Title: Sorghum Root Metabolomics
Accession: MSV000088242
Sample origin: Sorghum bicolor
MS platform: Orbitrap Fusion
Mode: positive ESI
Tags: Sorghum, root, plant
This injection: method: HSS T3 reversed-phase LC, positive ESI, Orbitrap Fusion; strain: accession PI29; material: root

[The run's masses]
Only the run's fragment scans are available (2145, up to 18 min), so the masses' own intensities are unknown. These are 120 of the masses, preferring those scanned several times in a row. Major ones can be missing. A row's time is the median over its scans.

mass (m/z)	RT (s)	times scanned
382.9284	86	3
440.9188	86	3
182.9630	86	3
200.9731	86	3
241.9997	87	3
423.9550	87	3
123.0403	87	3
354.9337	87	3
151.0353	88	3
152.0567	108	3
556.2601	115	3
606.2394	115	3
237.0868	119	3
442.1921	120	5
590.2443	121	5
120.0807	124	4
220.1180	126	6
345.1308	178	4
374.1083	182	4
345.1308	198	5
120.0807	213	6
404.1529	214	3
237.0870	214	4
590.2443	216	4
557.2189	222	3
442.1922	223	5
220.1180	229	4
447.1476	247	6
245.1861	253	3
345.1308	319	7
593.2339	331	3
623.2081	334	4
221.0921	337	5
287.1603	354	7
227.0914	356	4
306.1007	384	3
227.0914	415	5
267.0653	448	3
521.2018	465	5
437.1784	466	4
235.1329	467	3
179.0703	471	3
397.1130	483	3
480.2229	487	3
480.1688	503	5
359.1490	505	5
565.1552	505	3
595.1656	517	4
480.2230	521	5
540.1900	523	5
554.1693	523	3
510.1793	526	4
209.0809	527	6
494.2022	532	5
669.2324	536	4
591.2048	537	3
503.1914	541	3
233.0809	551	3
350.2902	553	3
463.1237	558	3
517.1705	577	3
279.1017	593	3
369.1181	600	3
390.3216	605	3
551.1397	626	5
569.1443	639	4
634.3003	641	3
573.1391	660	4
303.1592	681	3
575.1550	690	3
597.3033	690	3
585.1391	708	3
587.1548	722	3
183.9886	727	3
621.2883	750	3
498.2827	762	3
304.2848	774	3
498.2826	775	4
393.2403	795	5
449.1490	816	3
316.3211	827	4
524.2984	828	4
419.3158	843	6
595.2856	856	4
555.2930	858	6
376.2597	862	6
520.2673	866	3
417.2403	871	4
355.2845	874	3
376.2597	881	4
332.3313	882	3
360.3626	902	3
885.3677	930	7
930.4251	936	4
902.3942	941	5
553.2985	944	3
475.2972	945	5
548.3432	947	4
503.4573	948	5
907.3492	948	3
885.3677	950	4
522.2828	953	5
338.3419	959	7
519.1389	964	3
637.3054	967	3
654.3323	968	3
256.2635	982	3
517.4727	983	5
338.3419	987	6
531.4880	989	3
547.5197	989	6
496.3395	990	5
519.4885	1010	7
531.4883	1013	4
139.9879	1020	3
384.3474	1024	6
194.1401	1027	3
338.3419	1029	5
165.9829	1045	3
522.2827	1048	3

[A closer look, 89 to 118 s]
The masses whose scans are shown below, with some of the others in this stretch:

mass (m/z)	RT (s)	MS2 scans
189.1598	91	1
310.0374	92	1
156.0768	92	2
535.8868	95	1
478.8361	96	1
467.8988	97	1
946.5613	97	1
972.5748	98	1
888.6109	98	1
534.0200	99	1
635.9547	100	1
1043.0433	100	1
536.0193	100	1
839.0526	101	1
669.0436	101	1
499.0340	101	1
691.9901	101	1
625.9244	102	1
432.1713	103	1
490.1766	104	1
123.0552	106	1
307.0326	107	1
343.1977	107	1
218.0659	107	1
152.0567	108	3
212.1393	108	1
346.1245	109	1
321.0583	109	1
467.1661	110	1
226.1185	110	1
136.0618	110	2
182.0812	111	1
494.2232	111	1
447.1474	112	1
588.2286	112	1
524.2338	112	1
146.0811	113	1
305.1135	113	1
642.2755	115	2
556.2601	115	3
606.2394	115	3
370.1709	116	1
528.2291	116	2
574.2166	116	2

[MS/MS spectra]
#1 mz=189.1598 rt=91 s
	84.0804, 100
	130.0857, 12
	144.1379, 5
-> Ion formula C9H21N2O2+; adduct and structure open. Estimated probability 1.00. Likely class: Carboxylic acids and derivatives.
Peaks: 144.1379 C8H18NO+ (loss of CH3NO); 130.0857 C6H12NO2+ (loss of C3H9N); 84.0804 C5H10N+

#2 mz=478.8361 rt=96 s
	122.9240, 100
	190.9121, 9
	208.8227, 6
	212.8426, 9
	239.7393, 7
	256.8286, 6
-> Likely inorganic or metal-containing ion. Estimated probability 0.65.

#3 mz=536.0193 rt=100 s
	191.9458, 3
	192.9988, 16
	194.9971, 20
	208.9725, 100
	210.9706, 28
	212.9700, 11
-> Likely inorganic or metal-containing ion. Estimated probability 0.65.

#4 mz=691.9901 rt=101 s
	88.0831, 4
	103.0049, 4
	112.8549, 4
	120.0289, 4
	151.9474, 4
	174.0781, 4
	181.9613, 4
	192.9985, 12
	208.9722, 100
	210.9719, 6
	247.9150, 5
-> Likely inorganic or metal-containing ion. Estimated probability 0.65.

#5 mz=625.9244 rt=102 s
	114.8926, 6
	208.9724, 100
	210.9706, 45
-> Likely inorganic or metal-containing ion. Estimated probability 0.65.

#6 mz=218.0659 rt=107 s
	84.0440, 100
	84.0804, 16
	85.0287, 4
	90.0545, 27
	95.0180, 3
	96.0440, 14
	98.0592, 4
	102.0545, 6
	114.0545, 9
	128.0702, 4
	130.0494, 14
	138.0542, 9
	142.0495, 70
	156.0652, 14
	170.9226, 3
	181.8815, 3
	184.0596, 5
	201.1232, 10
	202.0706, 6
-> Ion formula C8H12NO6+; adduct and structure open. Estimated probability 0.99.
Peaks: 156.0652 C7H10NO3+ (loss of CH2O3); 142.0495 C6H8NO3+ (loss of C2H4O3); 138.0542 C7H8NO2+ (loss of CH4O4); 130.0494 C5H8NO3+ (loss of C3H4O3); 128.0702 C6H10NO2+ (loss of C2H2O4); 114.0545 C5H8NO2+; 102.0545 C4H8NO2+; 96.0440 C5H6NO+; 90.0545 C3H8NO2+; 84.0804 C5H10N+; 84.0440 C4H6NO+

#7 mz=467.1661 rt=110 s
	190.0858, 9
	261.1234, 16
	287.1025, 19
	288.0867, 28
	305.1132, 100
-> Tentative composition C21H27N2O10+. Estimated probability 0.62.
Peaks: 305.1132 C15H17N2O5+; 288.0867 C15H14NO5+; 287.1025 C15H15N2O4+; 261.1234 C14H17N2O3+; 190.0858 C11H12NO2+

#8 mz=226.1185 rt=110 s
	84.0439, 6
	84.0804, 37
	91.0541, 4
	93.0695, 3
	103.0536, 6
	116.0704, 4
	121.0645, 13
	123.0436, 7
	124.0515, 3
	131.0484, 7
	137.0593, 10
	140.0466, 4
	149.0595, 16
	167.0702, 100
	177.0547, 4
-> Tentative composition C10H16N3O3+. Estimated probability 0.65.
Peaks: 167.0702 C9H11O3+ (loss of CH5N3); 149.0595 C9H9O2+ (loss of CH7N3O); 137.0593 C8H9O2+ (loss of C2H7N3O); 131.0484 C9H7O+; 123.0436 C7H7O2+; 121.0645 C8H9O+; 103.0536 C8H7+; 84.0804 C5H10N+; 84.0439 C4H6NO+

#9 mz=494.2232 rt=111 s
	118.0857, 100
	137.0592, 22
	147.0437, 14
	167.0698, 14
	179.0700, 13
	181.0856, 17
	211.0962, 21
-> Tentative composition C21H36NO12+. Estimated probability 0.58.
Peaks: 211.0962 C11H15O4+; 181.0856 C10H13O3+; 179.0700 C10H11O3+; 167.0698 C9H11O3+; 147.0437 C9H7O2+; 137.0592 C8H9O2+

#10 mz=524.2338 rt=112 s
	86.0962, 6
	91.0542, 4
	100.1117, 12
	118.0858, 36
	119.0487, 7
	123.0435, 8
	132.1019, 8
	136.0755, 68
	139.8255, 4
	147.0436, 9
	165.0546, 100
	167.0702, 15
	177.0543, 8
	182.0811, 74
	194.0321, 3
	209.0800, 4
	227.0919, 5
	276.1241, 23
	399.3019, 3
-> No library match. Formula: undetermined. Low-mass fragments fit 167.0702 C9H11O3+, 136.0755 C8H10NO+, 132.1019 C6H14NO2+, 123.0435 C7H7O2+, 118.0858 C5H12NO2+, 100.1117 C6H14N+, 86.0962 C5H12N+.

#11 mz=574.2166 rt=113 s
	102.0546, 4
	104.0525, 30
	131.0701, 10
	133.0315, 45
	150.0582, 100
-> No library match. Ranked ion formulas (unconfirmed): C22H40NO14S+, score 0.14. Low-mass fragments fit 131.0701 C6H11O3+.

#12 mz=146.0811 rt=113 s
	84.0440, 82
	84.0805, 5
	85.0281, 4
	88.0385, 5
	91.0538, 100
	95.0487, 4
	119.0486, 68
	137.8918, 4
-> C6H12NO3+; most likely C6H11NO3 as [M+H]+. No structure assigned. Some main peaks are unassigned, so the spectrum may be mixed.

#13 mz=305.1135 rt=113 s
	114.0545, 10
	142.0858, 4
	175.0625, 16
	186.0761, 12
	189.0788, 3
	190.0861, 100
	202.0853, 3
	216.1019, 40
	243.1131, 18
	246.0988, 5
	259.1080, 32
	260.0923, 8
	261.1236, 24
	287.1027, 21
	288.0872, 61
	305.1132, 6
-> C15H17N2O5+; most likely C15H16N2O5 as [M+H]+. No structure assigned. Estimated probability 0.71.
Peaks: 305.1132 precursor; 287.1027 C15H15N2O4+ (loss of H2O); 216.1019 C13H14NO2+ (loss of C2H3NO3); 190.0861 C11H12NO2+; 186.0761 C8H12NO4+; 175.0625 C10H9NO2+•; 142.0858 C7H12NO2+; 114.0545 C5H8NO2+

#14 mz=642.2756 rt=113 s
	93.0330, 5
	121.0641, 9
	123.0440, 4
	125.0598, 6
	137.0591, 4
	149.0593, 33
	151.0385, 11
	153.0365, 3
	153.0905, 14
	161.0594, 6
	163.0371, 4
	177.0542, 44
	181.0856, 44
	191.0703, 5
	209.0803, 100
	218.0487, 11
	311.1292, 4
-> C30H44NO14+; most likely C30H40O14 as [M+NH4]+. No structure assigned. Estimated probability 0.89.
Peaks: 209.0803 C11H13O4+; 191.0703 C11H11O3+; 181.0856 C10H13O3+; 177.0542 C10H9O3+; 161.0594 C10H9O2+; 153.0905 C9H13O2+; 151.0385 C8H7O3+; 149.0593 C9H9O2+; 125.0598 C7H9O2+; 121.0641 C8H9O+; 93.0330 C6H5O+

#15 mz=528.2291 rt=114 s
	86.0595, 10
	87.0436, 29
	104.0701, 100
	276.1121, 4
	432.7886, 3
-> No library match. Ranked ion formulas (unconfirmed): C21H38NO14+, score 0.87. Low-mass fragments fit 104.0701 C4H10NO2+, 87.0436 C4H7O2+, 86.0595 C4H8NO+.

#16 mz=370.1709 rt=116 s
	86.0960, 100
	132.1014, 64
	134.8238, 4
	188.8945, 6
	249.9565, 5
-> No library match. Ranked ion formulas (unconfirmed): C14H28NO10+, score 0.71. Low-mass fragments fit 132.1014 C6H14NO2+, 86.0960 C5H12N+.

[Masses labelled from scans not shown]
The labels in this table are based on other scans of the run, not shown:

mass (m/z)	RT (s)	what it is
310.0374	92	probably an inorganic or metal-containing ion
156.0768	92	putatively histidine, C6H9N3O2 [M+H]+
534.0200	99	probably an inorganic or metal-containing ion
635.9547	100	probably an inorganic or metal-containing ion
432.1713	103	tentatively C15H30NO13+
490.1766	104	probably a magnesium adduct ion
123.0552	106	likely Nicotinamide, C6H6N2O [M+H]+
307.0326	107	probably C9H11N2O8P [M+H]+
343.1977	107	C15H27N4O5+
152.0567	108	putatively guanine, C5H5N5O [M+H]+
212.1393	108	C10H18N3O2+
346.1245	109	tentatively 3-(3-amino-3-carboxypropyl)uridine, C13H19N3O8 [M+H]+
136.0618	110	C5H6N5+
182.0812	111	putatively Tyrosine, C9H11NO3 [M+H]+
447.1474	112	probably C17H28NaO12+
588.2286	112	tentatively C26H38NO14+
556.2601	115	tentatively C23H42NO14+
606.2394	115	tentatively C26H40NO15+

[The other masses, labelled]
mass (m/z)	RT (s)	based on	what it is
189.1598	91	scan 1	C9H21N2O2+
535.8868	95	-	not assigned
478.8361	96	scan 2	probably an inorganic or metal-containing ion
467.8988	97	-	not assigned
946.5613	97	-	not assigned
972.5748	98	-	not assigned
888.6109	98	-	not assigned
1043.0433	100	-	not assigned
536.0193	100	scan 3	probably an inorganic or metal-containing ion
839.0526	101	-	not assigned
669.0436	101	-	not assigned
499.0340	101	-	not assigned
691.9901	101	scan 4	probably an inorganic or metal-containing ion
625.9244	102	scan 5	probably an inorganic or metal-containing ion
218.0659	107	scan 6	C8H12NO6+
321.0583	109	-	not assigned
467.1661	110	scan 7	tentatively C21H27N2O10+
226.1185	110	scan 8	tentatively C10H16N3O3+
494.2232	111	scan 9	tentatively C21H36NO12+
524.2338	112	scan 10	not assigned
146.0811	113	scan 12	probably C6H11NO3 [M+H]+ (the spectrum may be mixed)
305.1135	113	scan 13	probably C15H16N2O5 [M+H]+
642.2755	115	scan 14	probably C30H40O14 [M+NH4]+
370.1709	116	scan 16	not assigned
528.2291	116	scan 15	not assigned
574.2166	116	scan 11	not assigned